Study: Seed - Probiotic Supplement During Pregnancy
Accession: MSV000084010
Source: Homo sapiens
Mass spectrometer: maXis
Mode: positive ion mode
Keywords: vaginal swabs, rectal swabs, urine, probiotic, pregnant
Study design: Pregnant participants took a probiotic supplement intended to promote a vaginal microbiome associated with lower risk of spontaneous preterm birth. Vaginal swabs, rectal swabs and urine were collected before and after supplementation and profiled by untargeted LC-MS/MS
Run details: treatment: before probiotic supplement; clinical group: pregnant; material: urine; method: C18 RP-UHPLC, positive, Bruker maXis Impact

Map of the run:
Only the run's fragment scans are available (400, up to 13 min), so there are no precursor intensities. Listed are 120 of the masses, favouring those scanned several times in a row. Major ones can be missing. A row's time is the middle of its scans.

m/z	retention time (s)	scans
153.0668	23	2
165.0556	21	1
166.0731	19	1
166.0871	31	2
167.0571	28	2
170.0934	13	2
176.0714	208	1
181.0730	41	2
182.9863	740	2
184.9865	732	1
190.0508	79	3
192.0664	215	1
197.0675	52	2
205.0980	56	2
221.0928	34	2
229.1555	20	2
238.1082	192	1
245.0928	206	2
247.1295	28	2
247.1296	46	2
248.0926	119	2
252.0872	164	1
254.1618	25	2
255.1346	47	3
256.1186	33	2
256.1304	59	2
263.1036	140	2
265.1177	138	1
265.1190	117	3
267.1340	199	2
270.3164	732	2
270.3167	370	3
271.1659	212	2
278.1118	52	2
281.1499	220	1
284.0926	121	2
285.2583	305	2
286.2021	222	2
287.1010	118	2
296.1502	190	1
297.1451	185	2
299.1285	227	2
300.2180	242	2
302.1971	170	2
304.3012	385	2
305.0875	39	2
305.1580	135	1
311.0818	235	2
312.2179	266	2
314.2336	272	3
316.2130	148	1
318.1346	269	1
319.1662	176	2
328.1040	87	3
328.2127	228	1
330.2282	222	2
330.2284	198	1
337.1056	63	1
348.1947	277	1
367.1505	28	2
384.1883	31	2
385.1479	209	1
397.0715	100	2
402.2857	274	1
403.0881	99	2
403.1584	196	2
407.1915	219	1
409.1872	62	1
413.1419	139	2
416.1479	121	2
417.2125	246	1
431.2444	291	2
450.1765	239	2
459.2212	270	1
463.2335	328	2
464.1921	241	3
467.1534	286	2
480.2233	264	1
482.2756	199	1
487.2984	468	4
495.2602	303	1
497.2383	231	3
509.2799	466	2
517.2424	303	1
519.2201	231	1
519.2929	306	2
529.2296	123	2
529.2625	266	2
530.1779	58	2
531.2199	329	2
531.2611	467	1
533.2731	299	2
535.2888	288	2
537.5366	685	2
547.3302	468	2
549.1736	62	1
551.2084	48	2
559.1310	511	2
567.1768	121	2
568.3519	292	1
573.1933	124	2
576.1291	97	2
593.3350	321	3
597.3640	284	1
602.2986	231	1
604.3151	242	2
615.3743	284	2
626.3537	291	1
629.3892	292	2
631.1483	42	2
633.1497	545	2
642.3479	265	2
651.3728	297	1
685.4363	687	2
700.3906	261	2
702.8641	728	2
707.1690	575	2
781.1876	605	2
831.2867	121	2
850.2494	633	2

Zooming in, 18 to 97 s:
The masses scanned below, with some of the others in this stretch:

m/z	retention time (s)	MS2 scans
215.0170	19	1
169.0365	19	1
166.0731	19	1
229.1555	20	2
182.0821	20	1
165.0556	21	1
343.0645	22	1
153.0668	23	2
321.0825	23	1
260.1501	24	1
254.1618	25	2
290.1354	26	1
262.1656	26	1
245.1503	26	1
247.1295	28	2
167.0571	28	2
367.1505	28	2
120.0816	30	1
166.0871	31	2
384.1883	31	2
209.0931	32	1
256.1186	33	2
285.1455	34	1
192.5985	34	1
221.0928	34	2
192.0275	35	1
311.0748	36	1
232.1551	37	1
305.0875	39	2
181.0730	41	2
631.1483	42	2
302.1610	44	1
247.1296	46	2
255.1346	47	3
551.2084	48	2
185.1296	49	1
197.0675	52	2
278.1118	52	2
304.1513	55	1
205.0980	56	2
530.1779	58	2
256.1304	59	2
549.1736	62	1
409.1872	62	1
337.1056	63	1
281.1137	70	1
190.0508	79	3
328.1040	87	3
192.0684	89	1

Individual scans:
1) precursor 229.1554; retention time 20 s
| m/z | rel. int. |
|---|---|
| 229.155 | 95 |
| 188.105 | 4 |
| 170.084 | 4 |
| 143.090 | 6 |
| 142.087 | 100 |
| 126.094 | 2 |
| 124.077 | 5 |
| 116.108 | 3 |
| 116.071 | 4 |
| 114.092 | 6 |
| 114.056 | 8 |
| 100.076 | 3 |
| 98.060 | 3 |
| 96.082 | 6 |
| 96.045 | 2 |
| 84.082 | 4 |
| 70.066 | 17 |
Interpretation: [M]+ of C11H21N2O3; best candidate, uncertain: Tmap, CC(C(=O)N1CCCC1C(=O)[O-])[N+](C)(C)C.
Possible structures (probability): 0.67 Tmap, CC(C(=O)N1CCCC1C(=O)[O-])[N+](C)(C)C as [M]+; 0.03 C[N+](C)(C)CCC(=O)N1CCCC1C(=O)O as [M]+ (in silico); 0.30 not listed
Assigned peaks: m/z 70.066 C4H8N+; m/z 96.082 C6H10N+; m/z 114.056 C5H8NO2+; m/z 114.092 C6H12NO+; m/z 116.071 C5H10NO2+; m/z 124.077 C7H10NO+; m/z 142.087 C7H12NO2+ loss of C4H9NO; m/z 229.155 precursor

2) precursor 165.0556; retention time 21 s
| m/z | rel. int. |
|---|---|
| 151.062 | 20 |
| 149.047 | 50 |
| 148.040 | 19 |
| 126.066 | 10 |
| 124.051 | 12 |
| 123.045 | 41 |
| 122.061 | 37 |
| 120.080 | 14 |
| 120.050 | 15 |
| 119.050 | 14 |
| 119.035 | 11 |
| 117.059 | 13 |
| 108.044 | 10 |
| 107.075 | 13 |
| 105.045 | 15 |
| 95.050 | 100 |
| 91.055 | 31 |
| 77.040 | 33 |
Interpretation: Losses from the precursor: C2H2O to 123.045, CH2O2 to 119.050, C2H2O3 to 91.055. Low-mass fragments fit 91.055 C7H7+, 77.040 C6H5+. Possible markers: 91.055 (benzyl or tropylium).

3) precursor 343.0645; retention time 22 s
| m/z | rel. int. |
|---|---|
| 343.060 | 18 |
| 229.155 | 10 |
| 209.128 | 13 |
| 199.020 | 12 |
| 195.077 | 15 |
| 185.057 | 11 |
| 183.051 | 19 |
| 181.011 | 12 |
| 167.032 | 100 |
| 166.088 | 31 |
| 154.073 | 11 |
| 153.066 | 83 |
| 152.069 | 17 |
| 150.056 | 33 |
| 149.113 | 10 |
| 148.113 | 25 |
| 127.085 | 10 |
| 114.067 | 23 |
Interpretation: Tentative formulas, best first: C10H19N2O7S2+ 0.18. Losses from the precursor: C6H10O5 to 181.011, C6H8O6 to 167.032.

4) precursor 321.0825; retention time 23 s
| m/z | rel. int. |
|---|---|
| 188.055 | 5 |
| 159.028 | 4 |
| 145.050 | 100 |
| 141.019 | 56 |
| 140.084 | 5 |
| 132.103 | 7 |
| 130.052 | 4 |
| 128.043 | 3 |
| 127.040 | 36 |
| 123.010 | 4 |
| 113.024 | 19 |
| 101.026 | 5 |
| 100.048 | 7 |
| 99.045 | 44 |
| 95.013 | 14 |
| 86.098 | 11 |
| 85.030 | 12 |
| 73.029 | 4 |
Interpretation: Losses from the precursor: C6H8O6 to 145.050, C6H12O6 to 141.019. Low-mass fragments fit 113.024 C5H5O3+, 95.013 C5H3O2+, 86.098 C5H12N+, 85.030 C4H5O2+.

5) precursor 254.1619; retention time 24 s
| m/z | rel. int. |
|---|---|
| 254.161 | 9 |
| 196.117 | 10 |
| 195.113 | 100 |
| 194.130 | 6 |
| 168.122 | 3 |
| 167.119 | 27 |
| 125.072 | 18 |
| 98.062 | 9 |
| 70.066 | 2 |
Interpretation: [M+H]+ of C11H19N5O2; a weak lead is Verpacamide A, NC(N)=NCCCC1NC(=O)C2CCCN2C1=O or something close to it. Likely class: Carboxylic acids and derivatives.
Assigned peaks: m/z 98.062 C5H8NO+; m/z 125.072 C6H9N2O+; m/z 167.119 C9H15N2O+ loss of C2H5N3O; m/z 194.130 C10H16N3O+ loss of CH4N2O; m/z 195.113 C10H15N2O2+ loss of CH5N3; m/z 254.161 precursor

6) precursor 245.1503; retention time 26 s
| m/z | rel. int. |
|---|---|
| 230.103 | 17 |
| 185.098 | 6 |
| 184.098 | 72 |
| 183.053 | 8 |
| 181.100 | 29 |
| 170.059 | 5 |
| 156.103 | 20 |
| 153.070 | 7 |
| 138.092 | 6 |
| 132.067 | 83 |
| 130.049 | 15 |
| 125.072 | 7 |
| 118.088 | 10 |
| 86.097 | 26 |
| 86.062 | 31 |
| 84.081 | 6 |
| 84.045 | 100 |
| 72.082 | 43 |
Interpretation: Ion C11H21N2O4+, likely [M+H]+ of C11H20N2O4; structure open. Likely class: Carboxylic acids and derivatives.
Assigned peaks: m/z 72.082 C4H10N+; m/z 84.045 C4H6NO+; m/z 84.081 C5H10N+; m/z 86.097 C5H12N+; m/z 118.088 C5H12NO2+; m/z 125.072 C6H9N2O+; m/z 132.067 C5H10NO3+; m/z 138.092 C8H12NO+; m/z 156.103 C8H14NO2+ loss of C3H7NO2; m/z 184.098 C9H14NO3+ loss of C2H7NO

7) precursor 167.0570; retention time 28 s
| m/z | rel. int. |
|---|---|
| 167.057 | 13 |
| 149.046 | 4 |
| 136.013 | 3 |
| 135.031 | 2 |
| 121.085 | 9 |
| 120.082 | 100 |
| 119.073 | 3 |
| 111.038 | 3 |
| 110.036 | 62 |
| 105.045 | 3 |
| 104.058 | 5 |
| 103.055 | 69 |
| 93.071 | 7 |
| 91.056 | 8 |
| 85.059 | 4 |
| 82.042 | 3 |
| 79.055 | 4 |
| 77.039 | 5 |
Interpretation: The ion is C6H7N4O2+. Some main peaks are unassigned, so the spectrum may be mixed.

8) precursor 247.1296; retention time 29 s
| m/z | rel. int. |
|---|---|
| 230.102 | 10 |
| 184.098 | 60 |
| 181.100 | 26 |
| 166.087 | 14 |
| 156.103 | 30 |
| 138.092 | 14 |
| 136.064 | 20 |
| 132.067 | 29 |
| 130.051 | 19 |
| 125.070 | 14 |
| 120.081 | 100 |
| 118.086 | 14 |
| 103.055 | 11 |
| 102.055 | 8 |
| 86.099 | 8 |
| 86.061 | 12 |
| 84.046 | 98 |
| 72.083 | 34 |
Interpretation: Ion C10H19N2O5+, likely [M+H]+ of C10H18N2O5; structure open.
Possible structures for C10H18N2O5 [M+H]+ (probability): 0.27 gamma-glutamylvaline, CC(C)C(NC(=O)CCC(N)C(=O)O)C(=O)O; 0.07 2-amino-5-[[(1S)-1-carboxybutyl]amino]-5-oxopentanoic acid, CCCC(NC(=O)CCC(N)C(=O)O)C(=O)O; 0.66 not listed
Assigned peaks: m/z 84.046 C4H6NO+; m/z 86.061 C4H8NO+; m/z 102.055 C4H8NO2+; m/z 103.055 C8H7+; m/z 118.086 C5H12NO2+; m/z 120.081 C8H10N+; m/z 130.051 C5H8NO3+; m/z 132.067 C5H10NO3+; m/z 136.064 C7H8N2O+•; m/z 138.092 C8H12NO+; m/z 156.103 C8H14NO2+ loss of C2H5NO3; m/z 166.087 C9H12NO2+; m/z 181.100 C9H13N2O2+; m/z 184.098 C9H14NO3+ loss of CH5NO2; m/z 230.102 C10H16NO5+ loss of NH3

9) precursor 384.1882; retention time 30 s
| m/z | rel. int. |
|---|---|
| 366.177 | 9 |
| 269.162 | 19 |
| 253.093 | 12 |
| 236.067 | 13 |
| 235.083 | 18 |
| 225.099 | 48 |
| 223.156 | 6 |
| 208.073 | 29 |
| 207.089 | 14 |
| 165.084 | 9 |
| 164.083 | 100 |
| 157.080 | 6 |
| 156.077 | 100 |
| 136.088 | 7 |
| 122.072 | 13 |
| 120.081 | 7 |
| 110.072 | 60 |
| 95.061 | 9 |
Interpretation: [M+H]+ of C16H25N5O6; a weak lead is CC(C)CC(NC(=O)C(Cc1cnc[nH]1)NC(=O)C(N)CC(=O)O)C(=O)O or something close to it.
Assigned peaks: m/z 95.061 C5H7N2+; m/z 110.072 C5H8N3+; m/z 120.081 C8H10N+; m/z 122.072 C6H8N3+; m/z 136.088 C7H10N3+; m/z 156.077 C6H10N3O2+; m/z 164.083 C8H10N3O+; m/z 208.073 C9H10N3O3+; m/z 225.099 C9H13N4O3+; m/z 235.083 C10H11N4O3+; m/z 236.067 C10H10N3O4+; m/z 253.093 C10H13N4O4+; m/z 269.162 C12H21N4O3+; m/z 366.177 C16H24N5O5+ loss of H2O

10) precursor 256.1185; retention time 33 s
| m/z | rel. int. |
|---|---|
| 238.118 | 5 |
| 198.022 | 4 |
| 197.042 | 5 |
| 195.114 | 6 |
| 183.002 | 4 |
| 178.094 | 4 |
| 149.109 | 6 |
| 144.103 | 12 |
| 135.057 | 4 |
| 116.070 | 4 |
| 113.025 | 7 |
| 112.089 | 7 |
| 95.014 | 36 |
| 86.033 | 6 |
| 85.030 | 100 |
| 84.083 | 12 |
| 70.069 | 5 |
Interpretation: Tentative formulas, best first: C12H18NO5+ 0.54. If C12H18NO5+: assigned product ions: 144.103 C7H14NO2+, 113.025 C5H5O3+, 95.014 C5H3O2+, 85.030 C4H5O2+.

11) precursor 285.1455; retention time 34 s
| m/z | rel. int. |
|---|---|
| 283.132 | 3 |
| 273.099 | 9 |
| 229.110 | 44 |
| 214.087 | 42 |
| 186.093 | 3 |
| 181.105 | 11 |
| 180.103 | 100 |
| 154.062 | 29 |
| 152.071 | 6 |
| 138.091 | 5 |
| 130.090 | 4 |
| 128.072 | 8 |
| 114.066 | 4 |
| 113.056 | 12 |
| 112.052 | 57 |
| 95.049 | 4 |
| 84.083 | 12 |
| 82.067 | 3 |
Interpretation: Tentative formulas, best first: C13H21N2O5+ 0.45. Low-mass fragments fit 128.072 C6H10NO2+, 84.083 C5H10N+.

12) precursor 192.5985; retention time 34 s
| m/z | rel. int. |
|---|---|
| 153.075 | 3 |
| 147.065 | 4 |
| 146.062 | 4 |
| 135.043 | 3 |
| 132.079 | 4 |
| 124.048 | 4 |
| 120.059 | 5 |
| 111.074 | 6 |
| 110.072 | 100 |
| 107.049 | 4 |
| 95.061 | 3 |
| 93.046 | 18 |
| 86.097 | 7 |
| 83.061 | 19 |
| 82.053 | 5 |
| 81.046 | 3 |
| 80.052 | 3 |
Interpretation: No annotation.

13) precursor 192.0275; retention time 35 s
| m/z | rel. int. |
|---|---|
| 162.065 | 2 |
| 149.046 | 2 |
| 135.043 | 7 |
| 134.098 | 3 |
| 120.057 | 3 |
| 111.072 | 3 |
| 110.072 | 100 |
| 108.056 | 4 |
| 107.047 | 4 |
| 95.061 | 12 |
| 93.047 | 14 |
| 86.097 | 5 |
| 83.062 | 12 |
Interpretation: The ion is C7H7NNaO4+. Another ion of the same compound would help confirm this. Some main peaks are unassigned, so the spectrum may be mixed.

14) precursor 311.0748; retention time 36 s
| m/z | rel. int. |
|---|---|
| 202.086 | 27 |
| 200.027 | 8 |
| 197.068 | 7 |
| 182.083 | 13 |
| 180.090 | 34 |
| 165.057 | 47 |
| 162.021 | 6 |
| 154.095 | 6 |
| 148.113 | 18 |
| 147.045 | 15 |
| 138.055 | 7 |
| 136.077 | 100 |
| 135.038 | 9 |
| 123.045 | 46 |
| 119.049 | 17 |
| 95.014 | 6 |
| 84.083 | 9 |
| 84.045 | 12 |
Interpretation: Tentative composition C12H16NaO8+. Some main peaks are unassigned, so the spectrum may be mixed.

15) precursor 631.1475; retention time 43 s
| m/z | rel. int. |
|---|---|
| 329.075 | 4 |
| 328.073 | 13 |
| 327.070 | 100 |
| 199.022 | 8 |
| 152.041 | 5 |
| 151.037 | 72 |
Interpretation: Ion C24H32NaO18+, likely [2M+Na]+ of C12H16O9; structure open. Another ion of the same compound would help confirm this.
Assigned peaks: m/z 151.037 C6H8NaO3+; m/z 199.022 C6H8NaO6+

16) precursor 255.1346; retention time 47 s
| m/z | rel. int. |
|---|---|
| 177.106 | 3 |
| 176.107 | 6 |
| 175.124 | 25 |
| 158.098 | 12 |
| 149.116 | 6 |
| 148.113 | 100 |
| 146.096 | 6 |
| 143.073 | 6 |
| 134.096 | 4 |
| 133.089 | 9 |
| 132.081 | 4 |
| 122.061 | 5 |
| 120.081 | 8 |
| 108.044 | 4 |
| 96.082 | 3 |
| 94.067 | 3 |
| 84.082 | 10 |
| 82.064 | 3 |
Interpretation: Ion C12H19N2O4+, likely [M+H]+ of C12H18N2O4; structure open.
Assigned peaks: m/z 84.082 C5H10N+; m/z 120.081 C8H10N+; m/z 122.061 C7H8NO+; m/z 146.096 C10H12N+; m/z 148.113 C10H14N+; m/z 158.098 C11H12N+; m/z 175.124 C11H15N2+ loss of CH4O4; m/z 176.107 C11H14NO+ loss of CH5NO3

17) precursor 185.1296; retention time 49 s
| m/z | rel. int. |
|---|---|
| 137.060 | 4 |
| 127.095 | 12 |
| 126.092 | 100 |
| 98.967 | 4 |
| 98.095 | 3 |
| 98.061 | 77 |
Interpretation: Likely N-[3-(2-oxopyrrolidin-1-yl)propyl]acetamide, CC(=O)NCCCN1CCCC1=O (C9H16N2O2, [M+H]+).
Possible structures for C9H16N2O2 [M+H]+ (probability): 0.76 N-[3-(2-oxopyrrolidin-1-yl)propyl]acetamide, CC(=O)NCCCN1CCCC1=O; 0.24 not listed
Assigned peaks: m/z 98.061 C5H8NO+ loss of C4H9NO; m/z 126.092 C7H12NO+ loss of C2H5NO

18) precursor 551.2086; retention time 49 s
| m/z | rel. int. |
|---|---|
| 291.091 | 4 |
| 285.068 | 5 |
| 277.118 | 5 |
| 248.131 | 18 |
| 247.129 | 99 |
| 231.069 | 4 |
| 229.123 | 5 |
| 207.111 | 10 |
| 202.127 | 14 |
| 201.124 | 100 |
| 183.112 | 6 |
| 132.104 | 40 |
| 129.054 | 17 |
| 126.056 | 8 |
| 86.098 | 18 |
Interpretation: Low-mass fragments fit 132.104 C6H14NO2+, 86.098 C5H12N+. Possible markers: 86.098 (leucine or isoleucine immonium).

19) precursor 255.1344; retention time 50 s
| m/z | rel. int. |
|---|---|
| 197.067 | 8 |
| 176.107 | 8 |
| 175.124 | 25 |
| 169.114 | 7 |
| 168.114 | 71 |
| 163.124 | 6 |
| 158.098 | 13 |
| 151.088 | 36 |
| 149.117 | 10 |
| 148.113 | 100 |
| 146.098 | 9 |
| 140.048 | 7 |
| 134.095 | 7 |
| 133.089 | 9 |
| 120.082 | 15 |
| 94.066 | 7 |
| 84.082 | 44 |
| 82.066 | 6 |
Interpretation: Ion C12H19N2O4+, likely [M+H]+ of C12H18N2O4; structure open.
Assigned peaks: m/z 82.066 C5H8N+; m/z 84.082 C5H10N+; m/z 94.066 C6H8N+; m/z 120.082 C8H10N+; m/z 146.098 C10H12N+; m/z 148.113 C10H14N+; m/z 151.088 C8H11N2O+; m/z 158.098 C11H12N+; m/z 163.124 C10H15N2+ loss of C2H4O4; m/z 175.124 C11H15N2+ loss of CH4O4; m/z 176.107 C11H14NO+ loss of CH5NO3

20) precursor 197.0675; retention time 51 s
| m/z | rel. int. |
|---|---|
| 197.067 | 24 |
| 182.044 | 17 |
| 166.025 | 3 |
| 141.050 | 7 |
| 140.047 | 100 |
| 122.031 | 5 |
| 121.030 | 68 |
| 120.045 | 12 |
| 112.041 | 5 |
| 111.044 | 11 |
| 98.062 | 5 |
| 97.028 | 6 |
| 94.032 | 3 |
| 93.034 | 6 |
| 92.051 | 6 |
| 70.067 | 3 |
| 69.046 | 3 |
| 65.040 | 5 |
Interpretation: [M+H]+ of C7H8N4O3; best candidate, uncertain: 1,7-dimethyluric acid, Cn1c(=O)[nH]c2[nH]c(=O)n(C)c2c1=O. Likely class: Imidazopyrimidines.
Possible structures for C7H8N4O3 [M+H]+ (probability): 0.60 1,7-dimethyluric acid, Cn1c(=O)[nH]c2[nH]c(=O)n(C)c2c1=O; 0.10 1,3-dimethyluric acid, Cn1c(=O)c2[nH]c(=O)[nH]c2n(C)c1=O; 0.03 1,9-dimethyluric acid, Cn1c(=O)[nH]c2c([nH]c(=O)n2C)c1=O; 0.27 not listed
Assigned peaks: m/z 65.040 C5H5+; m/z 92.051 C6H6N+; m/z 97.028 C5H5O2+; m/z 98.062 C5H8NO+ loss of C2HN3O2; m/z 112.041 C5H6NO2+ loss of C2H3N3O; m/z 140.047 C5H6N3O2+ loss of C2H3NO; m/z 182.044 C6H6N4O3+•; m/z 197.067 precursor

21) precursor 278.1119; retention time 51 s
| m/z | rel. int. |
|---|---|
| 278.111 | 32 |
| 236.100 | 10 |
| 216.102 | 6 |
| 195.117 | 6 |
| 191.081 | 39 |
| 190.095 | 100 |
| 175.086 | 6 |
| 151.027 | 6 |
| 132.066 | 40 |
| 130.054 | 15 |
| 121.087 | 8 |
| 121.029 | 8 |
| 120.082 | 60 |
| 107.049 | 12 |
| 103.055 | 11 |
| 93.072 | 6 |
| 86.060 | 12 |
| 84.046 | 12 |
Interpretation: Tentative composition C11H17N3NaO4+.
Possible structures for C11H17N3O4 [M+Na]+ (probability): 0.41 COc1c(CC(NC(C)=O)C(=O)O)c(C)nn1C; 0.59 not listed
Assigned peaks: m/z 84.046 C4H6NO+; m/z 86.060 C4H8NO+; m/z 103.055 C8H7+; m/z 107.049 C7H7O+; m/z 120.082 C8H10N+; m/z 121.029 C7H5O2+; m/z 130.054 C8H6N2+•; m/z 132.066 C5H10NO3+; m/z 175.086 C8H12N2NaO+; m/z 190.095 C8H13N3NaO+ loss of C3H4O3; m/z 236.100 C9H15N3NaO3+ loss of C2H2O; m/z 278.111 precursor

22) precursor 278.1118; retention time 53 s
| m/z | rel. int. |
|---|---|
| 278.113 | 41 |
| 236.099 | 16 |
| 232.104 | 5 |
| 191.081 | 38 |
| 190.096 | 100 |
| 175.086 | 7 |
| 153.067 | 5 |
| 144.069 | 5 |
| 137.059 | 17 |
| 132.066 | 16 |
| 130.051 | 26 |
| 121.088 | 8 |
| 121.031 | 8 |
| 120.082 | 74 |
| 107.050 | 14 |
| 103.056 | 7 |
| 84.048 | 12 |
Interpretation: Tentative composition C11H17N3NaO4+.
Possible structures for C11H17N3O4 [M+Na]+ (probability): 0.41 COc1c(CC(NC(C)=O)C(=O)O)c(C)nn1C; 0.59 not listed
Assigned peaks: m/z 103.056 C8H7+; m/z 107.050 C7H7O+; m/z 120.082 C8H10N+; m/z 130.051 C5H8NO3+; m/z 132.066 C5H10NO3+; m/z 153.067 C7H9N2O2+; m/z 175.086 C8H12N2NaO+; m/z 190.096 C8H13N3NaO+ loss of C3H4O3; m/z 191.081 C8H12N2NaO2+ loss of C3H5NO2; m/z 278.113 precursor

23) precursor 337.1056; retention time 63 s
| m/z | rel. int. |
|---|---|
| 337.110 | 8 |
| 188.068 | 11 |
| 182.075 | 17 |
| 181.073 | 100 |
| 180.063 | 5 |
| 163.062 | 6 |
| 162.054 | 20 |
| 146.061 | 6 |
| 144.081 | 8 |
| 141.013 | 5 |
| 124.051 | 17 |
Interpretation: Tentative composition C18H18NaO5+. Another ion of the same compound would help confirm this. Some main peaks are unassigned, so the spectrum may be mixed.

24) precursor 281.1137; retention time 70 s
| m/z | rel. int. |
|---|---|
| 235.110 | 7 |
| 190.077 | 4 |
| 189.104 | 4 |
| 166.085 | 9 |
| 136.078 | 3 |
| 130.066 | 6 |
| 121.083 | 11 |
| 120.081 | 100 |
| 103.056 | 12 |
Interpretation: [M+H]+ of C13H16N2O5; best candidate, uncertain: beta-aspartyl-phenylalanine, NC(CC(=O)NC(Cc1ccccc1)C(=O)O)C(=O)O.
Possible structures for C13H16N2O5 [M+H]+ (probability): 0.54 beta-aspartyl-phenylalanine, NC(CC(=O)NC(Cc1ccccc1)C(=O)O)C(=O)O; 0.06 Asp-Phe, NC(CC(=O)O)C(=O)NC(Cc1ccccc1)C(=O)O; 0.40 not listed
Assigned peaks: m/z 103.056 C8H7+; m/z 120.081 C8H10N+; m/z 130.066 C9H8N+; m/z 235.110 C12H15N2O3+ loss of CH2O2

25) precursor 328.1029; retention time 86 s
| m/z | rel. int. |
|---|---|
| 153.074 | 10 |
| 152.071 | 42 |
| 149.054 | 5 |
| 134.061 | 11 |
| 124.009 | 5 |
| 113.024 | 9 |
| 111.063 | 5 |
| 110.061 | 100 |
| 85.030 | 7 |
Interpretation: [M+H]+ of C14H17NO8; a weak lead is CC(=O)Nc1ccccc1OC1OC(C(=O)O)C(O)C(O)C1O or something close to it. Likely class: Organooxygen compounds.
Possible structures for C14H17NO8 [M+H]+ (probability): 0.49 CC(=O)Nc1ccccc1OC1OC(C(=O)O)C(O)C(O)C1O; 0.11 Acetaminophen glucuronide, CC(=O)Nc1ccc(OC2OC(C(=O)O)C(O)C(O)C2O)cc1; 0.04 CC(=O)Nc1ccc(OC(=O)C2OC(O)C(O)C(O)C2O)cc1; 0.36 not listed
Assigned peaks: m/z 85.030 C4H5O2+; m/z 110.061 C6H8NO+; m/z 113.024 C5H5O3+; m/z 134.061 C8H8NO+; m/z 152.071 C8H10NO2+

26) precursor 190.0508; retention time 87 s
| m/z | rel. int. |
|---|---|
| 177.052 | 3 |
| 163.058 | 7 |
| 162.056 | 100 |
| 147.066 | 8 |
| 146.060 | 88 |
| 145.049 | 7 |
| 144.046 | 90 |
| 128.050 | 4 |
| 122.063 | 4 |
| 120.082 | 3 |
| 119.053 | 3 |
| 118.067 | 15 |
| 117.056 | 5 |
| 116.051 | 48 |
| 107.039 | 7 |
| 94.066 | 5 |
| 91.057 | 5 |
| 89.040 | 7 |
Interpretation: Likely Kynurenic acid, O=C(O)c1cc(=O)c2ccccc2[nH]1 (C10H7NO3, [M+H]+).
Possible structures for C10H7NO3 [M+H]+ (probability): 0.72 Kynurenic acid, O=C(O)c1cc(=O)c2ccccc2[nH]1; 0.05 8-hydroxy-2-quinolinecarboxylic acid, O=C(O)c1ccc2cccc(O)c2n1; 0.23 not listed
Assigned peaks: m/z 89.040 C7H5+; m/z 116.051 C8H6N+ loss of C2H2O3; m/z 118.067 C8H8N+ loss of C2O3; m/z 128.050 C9H6N+ loss of CH2O3; m/z 144.046 C9H6NO+ loss of CH2O2; m/z 146.060 C9H8NO+ loss of CO2; m/z 162.056 C9H8NO2+ loss of CO

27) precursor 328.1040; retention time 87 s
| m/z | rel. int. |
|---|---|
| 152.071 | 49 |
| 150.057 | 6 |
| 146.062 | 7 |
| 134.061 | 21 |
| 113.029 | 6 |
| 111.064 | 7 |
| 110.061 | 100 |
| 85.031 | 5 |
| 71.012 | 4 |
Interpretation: [M+H]+ of C14H17NO8; a weak lead is CC(=O)Nc1ccccc1OC1OC(C(=O)O)C(O)C(O)C1O or something close to it. Likely class: Organooxygen compounds.
Possible structures for C14H17NO8 [M+H]+ (probability): 0.49 CC(=O)Nc1ccccc1OC1OC(C(=O)O)C(O)C(O)C1O; 0.11 Acetaminophen glucuronide, CC(=O)Nc1ccc(OC2OC(C(=O)O)C(O)C(O)C2O)cc1; 0.04 CC(=O)Nc1ccc(OC(=O)C2OC(O)C(O)C(O)C2O)cc1; 0.36 not listed
Assigned peaks: m/z 71.012 C3H3O2+; m/z 110.061 C6H8NO+; m/z 134.061 C8H8NO+; m/z 146.062 C9H8NO+; m/z 152.071 C8H10NO2+

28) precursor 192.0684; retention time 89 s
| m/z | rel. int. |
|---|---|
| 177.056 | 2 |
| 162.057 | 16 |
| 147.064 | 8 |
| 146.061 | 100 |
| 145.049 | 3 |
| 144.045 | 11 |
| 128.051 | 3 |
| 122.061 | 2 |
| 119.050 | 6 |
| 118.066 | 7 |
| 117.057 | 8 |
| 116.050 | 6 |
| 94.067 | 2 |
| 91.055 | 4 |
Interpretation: Tentative composition C7H14NO3S+. This spectrum alone may not be enough to confirm it.

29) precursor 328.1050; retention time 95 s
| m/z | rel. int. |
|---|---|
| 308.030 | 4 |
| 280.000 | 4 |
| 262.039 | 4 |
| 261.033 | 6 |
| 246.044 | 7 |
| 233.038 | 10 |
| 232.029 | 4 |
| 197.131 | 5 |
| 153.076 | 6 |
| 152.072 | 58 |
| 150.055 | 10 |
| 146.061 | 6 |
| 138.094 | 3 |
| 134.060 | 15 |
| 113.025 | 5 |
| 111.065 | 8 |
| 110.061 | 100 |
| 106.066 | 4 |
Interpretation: [M+H]+ of C14H17NO8; a weak lead is CC(=O)Nc1ccccc1OC1OC(C(=O)O)C(O)C(O)C1O or something close to it. Likely class: Organooxygen compounds.
Possible structures for C14H17NO8 [M+H]+ (probability): 0.47 CC(=O)Nc1ccccc1OC1OC(C(=O)O)C(O)C(O)C1O; 0.11 Acetaminophen glucuronide, CC(=O)Nc1ccc(OC2OC(C(=O)O)C(O)C(O)C2O)cc1; 0.04 CC(=O)Nc1ccc(OC(=O)C2OC(O)C(O)C(O)C2O)cc1; 0.38 not listed
Assigned peaks: m/z 110.061 C6H8NO+; m/z 113.025 C5H5O3+; m/z 134.060 C8H8NO+; m/z 146.061 C9H8NO+; m/z 152.072 C8H10NO2+

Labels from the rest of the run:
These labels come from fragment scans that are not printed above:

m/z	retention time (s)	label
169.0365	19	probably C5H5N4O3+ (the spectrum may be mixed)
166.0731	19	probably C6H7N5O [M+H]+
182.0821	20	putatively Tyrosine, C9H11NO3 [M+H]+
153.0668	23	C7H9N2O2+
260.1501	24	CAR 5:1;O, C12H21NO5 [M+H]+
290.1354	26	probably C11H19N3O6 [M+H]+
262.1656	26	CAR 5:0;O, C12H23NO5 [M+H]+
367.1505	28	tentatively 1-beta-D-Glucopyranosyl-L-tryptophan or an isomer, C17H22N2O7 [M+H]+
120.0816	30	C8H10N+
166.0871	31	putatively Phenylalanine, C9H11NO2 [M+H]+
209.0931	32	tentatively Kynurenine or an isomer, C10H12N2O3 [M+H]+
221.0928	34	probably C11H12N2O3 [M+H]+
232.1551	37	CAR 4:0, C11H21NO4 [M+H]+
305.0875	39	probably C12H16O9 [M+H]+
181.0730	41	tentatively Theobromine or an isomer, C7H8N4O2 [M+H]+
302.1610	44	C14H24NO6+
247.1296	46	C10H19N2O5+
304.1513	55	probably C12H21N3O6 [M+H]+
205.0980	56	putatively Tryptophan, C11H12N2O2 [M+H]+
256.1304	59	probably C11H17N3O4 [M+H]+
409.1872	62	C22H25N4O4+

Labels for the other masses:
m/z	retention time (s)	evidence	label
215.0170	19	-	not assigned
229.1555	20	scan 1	tentatively Tmap, C11H21N2O3 [M]+
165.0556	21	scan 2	not assigned
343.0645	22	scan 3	not assigned
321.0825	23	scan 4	not assigned
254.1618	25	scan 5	tentatively Verpacamide A or an isomer, C11H19N5O2 [M+H]+
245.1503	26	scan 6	probably C11H20N2O4 [M+H]+
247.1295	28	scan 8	probably C10H18N2O5 [M+H]+
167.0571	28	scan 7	probably C6H7N4O2+ (the spectrum may be mixed)
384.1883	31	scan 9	tentatively CC(C)CC(NC(=O)C(Cc1cnc[nH]1)NC(=O)C(N)CC(=O)O)C(=O)O or an isomer, C16H25N5O6 [M+H]+
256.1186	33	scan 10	not assigned
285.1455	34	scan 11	not assigned
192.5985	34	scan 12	not assigned
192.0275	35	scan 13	probably C7H7NNaO4+ (the spectrum may be mixed)
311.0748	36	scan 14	tentatively C12H16NaO8+ (the spectrum may be mixed)
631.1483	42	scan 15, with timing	probably [2M+Na]+ of the molecule that gives 305.0875 (C12H16O9)
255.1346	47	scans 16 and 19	probably C12H18N2O4 [M+H]+
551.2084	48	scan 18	not assigned
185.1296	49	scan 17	likely N-[3-(2-oxopyrrolidin-1-yl)propyl]acetamide, C9H16N2O2 [M+H]+
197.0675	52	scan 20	tentatively 1,7-dimethyluric acid, C7H8N4O3 [M+H]+
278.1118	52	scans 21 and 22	tentatively C11H17N3NaO4+
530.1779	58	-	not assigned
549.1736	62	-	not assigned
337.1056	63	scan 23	tentatively C18H18NaO5+ (the spectrum may be mixed)
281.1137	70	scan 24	tentatively beta-aspartyl-phenylalanine, C13H16N2O5 [M+H]+
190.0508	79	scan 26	likely Kynurenic acid, C10H7NO3 [M+H]+
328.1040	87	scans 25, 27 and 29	tentatively CC(=O)Nc1ccccc1OC1OC(C(=O)O)C(O)C(O)C1O or an isomer, C14H17NO8 [M+H]+
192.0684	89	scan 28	tentatively C7H14NO3S+

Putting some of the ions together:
- At 39 s, 2 masses probably come from one molecule, C12H16O9: 305.0875 [M+H]+ and 631.1483 [2M+Na]+.